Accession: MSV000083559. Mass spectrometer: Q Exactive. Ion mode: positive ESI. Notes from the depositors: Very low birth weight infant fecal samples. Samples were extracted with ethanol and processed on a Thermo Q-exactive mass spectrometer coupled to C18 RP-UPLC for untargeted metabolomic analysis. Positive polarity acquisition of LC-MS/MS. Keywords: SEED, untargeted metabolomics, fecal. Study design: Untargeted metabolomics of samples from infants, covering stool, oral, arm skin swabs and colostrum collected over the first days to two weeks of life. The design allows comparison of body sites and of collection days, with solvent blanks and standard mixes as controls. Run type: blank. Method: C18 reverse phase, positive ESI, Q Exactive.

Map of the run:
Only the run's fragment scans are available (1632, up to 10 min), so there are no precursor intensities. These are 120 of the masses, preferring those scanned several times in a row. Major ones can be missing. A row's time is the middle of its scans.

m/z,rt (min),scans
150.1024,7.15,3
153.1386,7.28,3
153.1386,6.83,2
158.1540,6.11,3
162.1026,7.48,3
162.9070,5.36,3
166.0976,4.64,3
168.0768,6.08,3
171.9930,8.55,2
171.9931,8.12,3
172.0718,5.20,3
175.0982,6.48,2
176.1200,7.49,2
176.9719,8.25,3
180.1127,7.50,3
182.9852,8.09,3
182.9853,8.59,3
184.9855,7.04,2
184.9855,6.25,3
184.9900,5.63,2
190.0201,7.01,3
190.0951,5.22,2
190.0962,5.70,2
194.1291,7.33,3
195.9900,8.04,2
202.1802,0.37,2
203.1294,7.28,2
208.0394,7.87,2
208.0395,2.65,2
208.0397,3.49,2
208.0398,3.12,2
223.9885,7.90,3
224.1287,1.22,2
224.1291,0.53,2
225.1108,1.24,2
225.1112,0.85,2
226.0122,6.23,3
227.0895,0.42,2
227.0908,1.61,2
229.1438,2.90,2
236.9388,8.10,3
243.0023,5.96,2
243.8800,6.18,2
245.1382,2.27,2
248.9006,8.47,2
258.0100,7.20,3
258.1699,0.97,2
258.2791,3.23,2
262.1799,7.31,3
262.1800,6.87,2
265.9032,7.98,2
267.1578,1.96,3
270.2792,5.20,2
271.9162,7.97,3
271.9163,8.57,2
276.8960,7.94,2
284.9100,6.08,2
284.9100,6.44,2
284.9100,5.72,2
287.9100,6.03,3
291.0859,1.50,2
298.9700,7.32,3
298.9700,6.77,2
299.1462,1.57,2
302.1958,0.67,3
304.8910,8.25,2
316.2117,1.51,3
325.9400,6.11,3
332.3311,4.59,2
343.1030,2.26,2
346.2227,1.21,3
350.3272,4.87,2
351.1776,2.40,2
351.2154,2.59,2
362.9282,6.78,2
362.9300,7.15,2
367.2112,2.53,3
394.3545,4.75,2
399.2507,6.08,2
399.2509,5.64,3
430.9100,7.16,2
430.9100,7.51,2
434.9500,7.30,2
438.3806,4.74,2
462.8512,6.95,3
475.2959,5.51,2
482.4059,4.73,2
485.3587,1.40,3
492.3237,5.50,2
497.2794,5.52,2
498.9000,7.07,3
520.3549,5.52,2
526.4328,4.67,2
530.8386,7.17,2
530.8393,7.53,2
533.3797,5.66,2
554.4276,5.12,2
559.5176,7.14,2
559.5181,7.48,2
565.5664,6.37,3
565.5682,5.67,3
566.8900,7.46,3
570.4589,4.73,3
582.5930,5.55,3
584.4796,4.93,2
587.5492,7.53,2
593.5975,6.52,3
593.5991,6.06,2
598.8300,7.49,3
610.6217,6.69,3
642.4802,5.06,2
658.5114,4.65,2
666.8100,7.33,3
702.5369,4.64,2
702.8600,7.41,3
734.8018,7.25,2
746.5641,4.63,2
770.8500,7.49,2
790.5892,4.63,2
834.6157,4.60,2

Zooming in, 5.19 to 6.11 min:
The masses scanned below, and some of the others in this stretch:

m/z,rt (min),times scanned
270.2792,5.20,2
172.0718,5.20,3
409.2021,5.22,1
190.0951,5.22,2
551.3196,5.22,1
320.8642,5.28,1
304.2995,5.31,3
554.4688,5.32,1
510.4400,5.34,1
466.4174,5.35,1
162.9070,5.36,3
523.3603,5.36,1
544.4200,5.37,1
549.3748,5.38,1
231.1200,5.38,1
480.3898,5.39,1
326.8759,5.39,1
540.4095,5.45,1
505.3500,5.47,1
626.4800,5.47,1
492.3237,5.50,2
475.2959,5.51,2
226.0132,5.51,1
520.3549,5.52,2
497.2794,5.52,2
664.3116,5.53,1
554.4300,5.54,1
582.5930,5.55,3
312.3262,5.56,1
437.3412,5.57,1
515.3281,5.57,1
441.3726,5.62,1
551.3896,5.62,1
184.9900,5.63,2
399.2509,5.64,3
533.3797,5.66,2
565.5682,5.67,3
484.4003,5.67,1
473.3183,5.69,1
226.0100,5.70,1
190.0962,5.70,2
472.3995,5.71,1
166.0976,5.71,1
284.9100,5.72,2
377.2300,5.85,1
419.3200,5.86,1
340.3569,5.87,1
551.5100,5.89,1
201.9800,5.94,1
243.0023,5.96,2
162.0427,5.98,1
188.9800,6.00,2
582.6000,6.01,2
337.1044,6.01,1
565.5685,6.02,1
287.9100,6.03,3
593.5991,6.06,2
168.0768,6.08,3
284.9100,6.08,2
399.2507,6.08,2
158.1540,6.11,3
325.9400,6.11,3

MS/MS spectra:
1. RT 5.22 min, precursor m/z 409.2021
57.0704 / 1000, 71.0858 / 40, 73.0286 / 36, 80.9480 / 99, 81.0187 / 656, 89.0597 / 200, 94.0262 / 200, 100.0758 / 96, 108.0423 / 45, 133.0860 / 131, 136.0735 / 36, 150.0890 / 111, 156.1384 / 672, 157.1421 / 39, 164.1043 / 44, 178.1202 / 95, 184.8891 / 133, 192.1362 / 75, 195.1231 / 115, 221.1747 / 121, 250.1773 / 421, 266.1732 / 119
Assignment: Ion formula probably C18H37N2O2S3+. This scan alone may not settle the call.

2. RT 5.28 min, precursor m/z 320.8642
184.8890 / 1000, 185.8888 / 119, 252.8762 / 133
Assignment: Reads as inorganic or metal-containing ion.

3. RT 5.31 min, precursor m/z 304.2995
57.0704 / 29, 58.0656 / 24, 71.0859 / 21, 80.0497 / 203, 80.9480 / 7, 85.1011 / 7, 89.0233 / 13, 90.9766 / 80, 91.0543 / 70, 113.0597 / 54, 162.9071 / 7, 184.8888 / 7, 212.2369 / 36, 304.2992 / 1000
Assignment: Tentatively Benzododecinium, CCCCCCCCCCCC[N+](C)(C)Cc1ccccc1 or a related isomer (C21H38N, [M]+).
Peak assignments: 57.0704 = C4H9+ | 58.0656 = C3H8N+ | 71.0859 = C5H11+ | 80.0497 = C5H6N+ | 91.0543 = C7H7+ | 212.2369 = C14H30N+ (C7H8 lost) | 304.2992 = C21H38N+ precursor

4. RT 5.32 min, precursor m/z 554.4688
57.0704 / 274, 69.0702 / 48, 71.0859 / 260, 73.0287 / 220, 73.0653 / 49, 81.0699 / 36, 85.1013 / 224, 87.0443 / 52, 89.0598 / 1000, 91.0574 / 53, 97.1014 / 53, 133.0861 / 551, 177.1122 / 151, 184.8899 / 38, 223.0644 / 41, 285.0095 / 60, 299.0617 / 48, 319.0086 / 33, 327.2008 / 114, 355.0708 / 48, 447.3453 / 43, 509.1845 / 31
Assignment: Small ions: 97.1014 C7H13+, 89.0598 C4H9O2+, 87.0443 C4H7O2+, 85.1013 C6H13+, 73.0287 C3H5O2+, 71.0859 C5H11+, 57.0704 C4H9+.

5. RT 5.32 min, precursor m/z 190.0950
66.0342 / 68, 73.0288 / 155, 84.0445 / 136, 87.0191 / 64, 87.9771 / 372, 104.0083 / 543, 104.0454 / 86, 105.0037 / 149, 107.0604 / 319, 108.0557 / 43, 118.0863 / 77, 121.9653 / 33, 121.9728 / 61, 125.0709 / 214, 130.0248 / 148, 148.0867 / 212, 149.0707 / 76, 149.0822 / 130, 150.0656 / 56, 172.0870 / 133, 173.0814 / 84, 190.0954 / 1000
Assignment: Small ions: 148.0867 C8H10N3+, 118.0863 C5H12NO2+, 107.0604 C6H7N2+, 84.0445 C4H6NO+, 66.0342 C4H4N+.

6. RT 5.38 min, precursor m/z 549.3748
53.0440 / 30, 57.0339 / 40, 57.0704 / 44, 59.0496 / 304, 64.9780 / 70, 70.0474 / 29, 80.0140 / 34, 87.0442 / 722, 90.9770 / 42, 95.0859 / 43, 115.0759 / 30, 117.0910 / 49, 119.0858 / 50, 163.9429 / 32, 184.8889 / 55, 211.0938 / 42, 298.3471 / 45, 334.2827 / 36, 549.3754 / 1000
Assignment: Ion formula probably C30H54NaO7+.
Peak assignments: 57.0339 = C3H5O+ | 57.0704 = C4H9+ | 59.0496 = C3H7O+ | 87.0442 = C4H7O2+ | 95.0859 = C7H11+ | 115.0759 = C6H11O2+ | 117.0910 = C6H13O2+ | 119.0858 = C9H11+ | 211.0938 = C9H16NaO4+ | 549.3754 = C30H54NaO7+ precursor

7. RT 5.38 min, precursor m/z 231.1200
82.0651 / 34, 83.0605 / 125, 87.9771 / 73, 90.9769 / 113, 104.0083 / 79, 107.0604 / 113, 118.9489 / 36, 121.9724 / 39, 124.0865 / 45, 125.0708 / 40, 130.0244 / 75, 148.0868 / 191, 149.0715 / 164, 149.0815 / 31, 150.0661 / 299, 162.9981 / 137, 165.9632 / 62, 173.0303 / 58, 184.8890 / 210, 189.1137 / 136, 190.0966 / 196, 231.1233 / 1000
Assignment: Small ions: 148.0868 C8H10N3+, 124.0865 C6H10N3+, 107.0604 C6H7N2+, 83.0605 C4H7N2+, 82.0651 C5H8N+.

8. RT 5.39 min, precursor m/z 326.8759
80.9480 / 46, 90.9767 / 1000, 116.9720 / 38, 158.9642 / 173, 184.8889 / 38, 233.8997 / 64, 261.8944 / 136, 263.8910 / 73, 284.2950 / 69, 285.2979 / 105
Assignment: Reads as inorganic or metal-containing ion.

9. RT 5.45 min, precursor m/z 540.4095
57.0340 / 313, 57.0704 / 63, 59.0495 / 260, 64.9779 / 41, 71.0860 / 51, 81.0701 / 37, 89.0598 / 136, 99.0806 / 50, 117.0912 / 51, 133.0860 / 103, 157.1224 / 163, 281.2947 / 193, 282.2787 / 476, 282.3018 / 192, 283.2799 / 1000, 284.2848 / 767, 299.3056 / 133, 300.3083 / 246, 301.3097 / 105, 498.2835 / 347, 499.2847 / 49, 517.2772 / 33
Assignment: Small ions: 89.0598 C4H9O2+, 71.0860 C5H11+, 59.0495 C3H7O+, 57.0704 C4H9+, 57.0340 C3H5O+.

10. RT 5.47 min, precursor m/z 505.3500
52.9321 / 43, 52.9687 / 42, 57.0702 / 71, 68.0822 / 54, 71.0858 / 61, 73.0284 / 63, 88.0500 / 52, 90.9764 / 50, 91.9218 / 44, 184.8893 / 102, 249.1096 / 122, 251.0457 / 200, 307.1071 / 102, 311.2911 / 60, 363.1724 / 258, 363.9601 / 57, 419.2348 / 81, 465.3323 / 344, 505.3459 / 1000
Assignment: Small ions: 73.0284 C3H5O2+, 71.0858 C5H11+, 57.0702 C4H9+.

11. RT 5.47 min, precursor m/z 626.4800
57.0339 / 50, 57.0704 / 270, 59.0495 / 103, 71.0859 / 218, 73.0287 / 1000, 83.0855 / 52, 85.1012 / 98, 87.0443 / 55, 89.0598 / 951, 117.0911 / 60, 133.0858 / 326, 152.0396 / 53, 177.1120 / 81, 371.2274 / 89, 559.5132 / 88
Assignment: Ion formula probably C32H68NO10+.
Structure candidates for C32H64O10 [M+NH4]+, most likely first: CCCCCCCCCCCCCCCC(=O)OCCOCCOCCOCCOCCOCCOCCOCCO, p=0.08 | CCCCCCCCCCCCCOCCOCCOCCOCCOCCOCCOCCOCCC(=O)OCC, p=0.05 | not listed, p=0.87
Peak assignments: 57.0339 = C3H5O+ | 57.0704 = C4H9+ | 59.0495 = C3H7O+ | 71.0859 = C5H11+ | 73.0287 = C3H5O2+ | 83.0855 = C6H11+ | 85.1012 = C6H13+ | 87.0443 = C4H7O2+ | 89.0598 = C4H9O2+ | 117.0911 = C6H13O2+ | 133.0858 = C6H13O3+ | 177.1120 = C8H17O4+ | 371.2274 = C16H35O9+

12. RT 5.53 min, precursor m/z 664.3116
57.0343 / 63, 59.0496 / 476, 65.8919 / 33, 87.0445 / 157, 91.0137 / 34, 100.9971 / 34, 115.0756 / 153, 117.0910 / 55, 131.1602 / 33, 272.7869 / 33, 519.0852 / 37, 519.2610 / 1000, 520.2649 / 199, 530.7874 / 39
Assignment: Small ions: 87.0445 C4H7O2+, 59.0496 C3H7O+, 57.0343 C3H5O+. Tentative formulas, best first: C37H46NO10+ 0.22.

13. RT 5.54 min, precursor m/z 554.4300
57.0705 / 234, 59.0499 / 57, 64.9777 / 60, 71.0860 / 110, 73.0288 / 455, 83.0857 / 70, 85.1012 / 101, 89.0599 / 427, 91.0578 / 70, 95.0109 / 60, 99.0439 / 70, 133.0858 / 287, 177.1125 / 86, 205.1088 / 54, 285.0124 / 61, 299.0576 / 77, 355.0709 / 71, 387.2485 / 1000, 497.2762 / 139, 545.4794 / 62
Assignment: Small ions: 89.0599 C4H9O2+, 85.1012 C6H13+, 83.0857 C6H11+, 73.0288 C3H5O2+, 71.0860 C5H11+, 59.0499 C3H7O+, 57.0705 C4H9+.

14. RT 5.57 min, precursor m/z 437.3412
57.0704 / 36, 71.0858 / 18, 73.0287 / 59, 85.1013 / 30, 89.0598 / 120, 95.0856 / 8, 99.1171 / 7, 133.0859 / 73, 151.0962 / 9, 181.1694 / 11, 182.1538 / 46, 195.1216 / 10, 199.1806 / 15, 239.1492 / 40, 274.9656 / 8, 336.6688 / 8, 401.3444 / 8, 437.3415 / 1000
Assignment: Ion formula probably C28H46NaO2+. Another ion of the same compound would help confirm this.
Peak assignments: 57.0704 = C4H9+ | 71.0858 = C5H11+ | 73.0287 = C3H5O2+ | 85.1013 = C6H13+ | 95.0856 = C7H11+ | 99.1171 = C7H15+ | 437.3415 = C28H46NaO2+ precursor

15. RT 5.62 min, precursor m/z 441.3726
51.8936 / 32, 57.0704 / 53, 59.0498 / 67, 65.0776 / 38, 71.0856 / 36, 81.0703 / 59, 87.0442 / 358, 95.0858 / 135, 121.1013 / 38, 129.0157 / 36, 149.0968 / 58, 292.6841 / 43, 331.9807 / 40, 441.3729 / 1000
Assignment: Ion formula probably C30H49O2+.
Peak assignments: 57.0704 = C4H9+ | 59.0498 = C3H7O+ | 71.0856 = C5H11+ | 81.0703 = C6H9+ | 87.0442 = C4H7O2+ | 95.0858 = C7H11+ | 121.1013 = C9H13+ | 149.0968 = C10H13O+ | 441.3729 = C30H49O2+ precursor

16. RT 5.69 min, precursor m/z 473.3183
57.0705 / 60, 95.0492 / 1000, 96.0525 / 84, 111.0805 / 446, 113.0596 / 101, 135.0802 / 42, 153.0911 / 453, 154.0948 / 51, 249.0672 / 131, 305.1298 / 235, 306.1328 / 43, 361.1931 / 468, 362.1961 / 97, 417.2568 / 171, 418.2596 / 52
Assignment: Ion formula C29H46O3P+; adduct and structure open. This scan alone may not settle the call.

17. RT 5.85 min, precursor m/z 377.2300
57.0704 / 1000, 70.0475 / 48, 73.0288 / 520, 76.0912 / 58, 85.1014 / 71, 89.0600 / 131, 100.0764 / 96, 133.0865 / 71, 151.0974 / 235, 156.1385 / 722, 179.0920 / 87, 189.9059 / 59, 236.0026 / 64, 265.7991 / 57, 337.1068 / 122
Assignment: Ion formula probably C22H33O5+. This spectrum alone may not be enough to confirm it.
Peak assignments: 57.0704 = C4H9+ | 73.0288 = C3H5O2+ | 85.1014 = C6H13+ | 151.0974 = C6H15O4+ | 179.0920 = C7H15O5+ (C15H18 lost)

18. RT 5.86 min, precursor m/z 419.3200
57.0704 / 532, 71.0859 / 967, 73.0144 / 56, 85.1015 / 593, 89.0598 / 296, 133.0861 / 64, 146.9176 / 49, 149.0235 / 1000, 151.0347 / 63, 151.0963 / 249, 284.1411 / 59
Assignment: Small ions: 89.0598 C4H9O2+, 85.1015 C6H13+, 71.0859 C5H11+, 57.0704 C4H9+. Tentative formulas, best first: C23H47O4S+ 0.29.

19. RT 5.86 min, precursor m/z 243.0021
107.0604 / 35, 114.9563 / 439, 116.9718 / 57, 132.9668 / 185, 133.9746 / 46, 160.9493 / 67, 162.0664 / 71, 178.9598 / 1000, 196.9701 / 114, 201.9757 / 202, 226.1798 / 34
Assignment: Reads as inorganic or metal-containing ion.

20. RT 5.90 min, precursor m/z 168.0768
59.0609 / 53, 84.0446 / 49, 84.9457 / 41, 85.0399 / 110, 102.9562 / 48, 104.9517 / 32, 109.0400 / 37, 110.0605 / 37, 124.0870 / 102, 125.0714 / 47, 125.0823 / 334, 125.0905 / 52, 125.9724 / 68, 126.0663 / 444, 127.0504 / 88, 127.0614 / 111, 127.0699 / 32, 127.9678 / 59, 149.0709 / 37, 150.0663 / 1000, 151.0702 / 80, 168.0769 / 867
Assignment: C7H10N3O2+; most likely C7H9N3O2 as [M+H]+. No structure assigned.
Peak assignments: 59.0609 = C2H7N2+ (C5H3NO2 lost) | 84.0446 = C4H6NO+ (C3H4N2O lost) | 85.0399 = C3H5N2O+ (C4H5NO lost) | 124.0870 = C6H10N3+ (CO2 lost) | 125.0714 = C6H9N2O+ (HNCO lost) | 126.0663 = C5H8N3O+ (C2H2O lost) | 127.0504 = C5H7N2O2+ (C2H3N lost) | 150.0663 = C7H8N3O+ (H2O lost) | 168.0769 = C7H10N3O2+ precursor

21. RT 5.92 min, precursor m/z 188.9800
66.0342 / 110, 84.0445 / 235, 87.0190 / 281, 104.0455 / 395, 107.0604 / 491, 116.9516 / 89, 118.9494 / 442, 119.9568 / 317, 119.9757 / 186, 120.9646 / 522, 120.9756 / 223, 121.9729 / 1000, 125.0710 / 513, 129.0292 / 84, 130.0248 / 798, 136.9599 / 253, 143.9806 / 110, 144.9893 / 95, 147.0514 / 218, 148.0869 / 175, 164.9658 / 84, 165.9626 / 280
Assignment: Reads as inorganic or metal-containing ion.

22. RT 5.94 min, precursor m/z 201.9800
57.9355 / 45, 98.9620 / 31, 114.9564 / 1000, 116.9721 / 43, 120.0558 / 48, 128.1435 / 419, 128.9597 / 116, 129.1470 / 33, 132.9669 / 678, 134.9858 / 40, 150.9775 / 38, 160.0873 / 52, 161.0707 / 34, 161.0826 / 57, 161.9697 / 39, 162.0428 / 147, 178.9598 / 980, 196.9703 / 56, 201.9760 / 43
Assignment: Reads as inorganic or metal-containing ion.

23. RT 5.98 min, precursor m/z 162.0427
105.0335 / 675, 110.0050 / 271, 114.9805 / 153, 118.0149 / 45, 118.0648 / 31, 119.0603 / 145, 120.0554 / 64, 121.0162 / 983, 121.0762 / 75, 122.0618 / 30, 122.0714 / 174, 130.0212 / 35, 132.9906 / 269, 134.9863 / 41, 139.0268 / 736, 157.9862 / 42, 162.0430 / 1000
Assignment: Unassigned.

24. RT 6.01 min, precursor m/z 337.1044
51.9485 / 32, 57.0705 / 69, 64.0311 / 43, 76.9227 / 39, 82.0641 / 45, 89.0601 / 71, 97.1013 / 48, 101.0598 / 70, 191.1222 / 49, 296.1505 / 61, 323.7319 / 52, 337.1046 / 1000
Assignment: Ion formula probably C18H18NaO5+. This scan alone may not settle the call.
Peak assignments: 57.0705 = C4H9+ | 64.0311 = C5H4+• | 97.1013 = C7H13+ | 101.0598 = C5H9O2+ | 337.1046 = C18H18NaO5+ precursor

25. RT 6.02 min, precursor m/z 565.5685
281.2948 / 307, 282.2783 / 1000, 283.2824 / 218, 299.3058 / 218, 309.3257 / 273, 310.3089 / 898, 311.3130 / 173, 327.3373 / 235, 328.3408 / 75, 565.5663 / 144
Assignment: Likely N-[2-(hexadecanoylamino)ethyl]octadecanamide, CCCCCCCCCCCCCCCCCC(=O)NCCNC(=O)CCCCCCCCCCCCCCC or a close isomer (C36H72N2O2, [M+H]+). Class: Fatty Acyls.
Peak assignments: 281.2948 = C18H37N2+ | 282.2783 = C18H36NO+ | 299.3058 = C18H39N2O+ | 309.3257 = C20H41N2+ | 310.3089 = C20H40NO+ | 327.3373 = C20H43N2O+ | 565.5663 = C36H73N2O2+ precursor

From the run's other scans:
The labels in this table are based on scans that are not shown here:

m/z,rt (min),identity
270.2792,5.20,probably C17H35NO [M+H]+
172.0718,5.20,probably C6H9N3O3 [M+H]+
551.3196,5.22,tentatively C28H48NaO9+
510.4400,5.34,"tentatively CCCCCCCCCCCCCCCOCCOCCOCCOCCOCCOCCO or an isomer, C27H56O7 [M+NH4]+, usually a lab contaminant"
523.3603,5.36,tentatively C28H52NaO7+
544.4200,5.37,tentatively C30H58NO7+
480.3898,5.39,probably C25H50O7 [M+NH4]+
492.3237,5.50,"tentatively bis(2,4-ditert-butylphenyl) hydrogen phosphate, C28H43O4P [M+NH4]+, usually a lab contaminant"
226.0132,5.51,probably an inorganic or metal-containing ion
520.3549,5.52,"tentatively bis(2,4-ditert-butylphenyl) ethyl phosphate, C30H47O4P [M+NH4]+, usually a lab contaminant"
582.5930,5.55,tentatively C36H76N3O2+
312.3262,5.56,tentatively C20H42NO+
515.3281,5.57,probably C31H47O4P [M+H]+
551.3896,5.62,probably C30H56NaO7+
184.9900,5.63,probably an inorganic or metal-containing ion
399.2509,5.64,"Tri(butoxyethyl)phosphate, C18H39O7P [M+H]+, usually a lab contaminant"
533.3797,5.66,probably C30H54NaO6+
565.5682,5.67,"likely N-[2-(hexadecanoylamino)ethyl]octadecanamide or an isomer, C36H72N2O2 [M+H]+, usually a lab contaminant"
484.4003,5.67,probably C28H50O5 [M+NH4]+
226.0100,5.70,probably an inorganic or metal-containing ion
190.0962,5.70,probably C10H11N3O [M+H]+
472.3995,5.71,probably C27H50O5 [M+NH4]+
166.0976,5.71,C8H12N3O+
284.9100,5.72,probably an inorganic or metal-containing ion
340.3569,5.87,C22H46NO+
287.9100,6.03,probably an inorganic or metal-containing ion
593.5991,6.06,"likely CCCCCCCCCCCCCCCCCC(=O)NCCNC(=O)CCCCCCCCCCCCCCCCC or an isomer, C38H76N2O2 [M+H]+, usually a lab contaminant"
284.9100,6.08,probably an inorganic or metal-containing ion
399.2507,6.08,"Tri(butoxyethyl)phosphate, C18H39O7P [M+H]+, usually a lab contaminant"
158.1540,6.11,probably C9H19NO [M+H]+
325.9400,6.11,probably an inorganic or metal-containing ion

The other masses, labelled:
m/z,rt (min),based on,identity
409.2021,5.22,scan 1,tentatively C18H37N2O2S3+
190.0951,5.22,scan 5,no label
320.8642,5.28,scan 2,probably an inorganic or metal-containing ion
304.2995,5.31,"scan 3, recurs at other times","tentatively Benzododecinium or an isomer, C21H38N [M]+, usually a lab contaminant (perhaps background, or a peak's tail)"
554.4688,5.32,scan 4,no label
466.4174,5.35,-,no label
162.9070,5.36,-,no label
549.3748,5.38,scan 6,tentatively C30H54NaO7+
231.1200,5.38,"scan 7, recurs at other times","no label (perhaps background, or a peak's tail)"
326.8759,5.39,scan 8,probably an inorganic or metal-containing ion
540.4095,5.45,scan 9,no label
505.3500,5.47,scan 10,no label
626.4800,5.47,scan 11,tentatively C32H68NO10+
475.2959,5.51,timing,"probably [M+H]+ of the molecule that gives 492.3237 (C28H43O4P), usually a lab contaminant"
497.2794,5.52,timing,"probably [M+Na]+ of the molecule that gives 492.3237 (C28H43O4P), usually a lab contaminant"
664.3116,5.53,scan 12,no label
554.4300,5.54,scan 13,no label
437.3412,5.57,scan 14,tentatively C28H46NaO2+
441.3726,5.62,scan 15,tentatively C30H49O2+
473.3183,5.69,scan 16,probably C29H46O3P+
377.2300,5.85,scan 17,tentatively C22H33O5+
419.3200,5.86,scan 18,no label
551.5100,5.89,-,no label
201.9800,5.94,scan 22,probably an inorganic or metal-containing ion
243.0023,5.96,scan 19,probably an inorganic or metal-containing ion
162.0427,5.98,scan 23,no label
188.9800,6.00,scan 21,probably an inorganic or metal-containing ion
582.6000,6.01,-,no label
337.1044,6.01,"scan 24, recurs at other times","tentatively C18H18NaO5+ (perhaps background, or a peak's tail)"
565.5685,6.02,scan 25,"likely N-[2-(hexadecanoylamino)ethyl]octadecanamide or an isomer, C36H72N2O2 [M+H]+, usually a lab contaminant"
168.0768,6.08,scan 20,probably C7H9N3O2 [M+H]+

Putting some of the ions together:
- At 5.50 min, 3 masses probably come from one molecule, tentatively bis(2,4-ditert-butylphenyl) hydrogen phosphate (C28H43O4P), usually a lab contaminant: 492.3237 [M+NH4]+, 475.2959 [M+H]+ and 497.2794 [M+Na]+.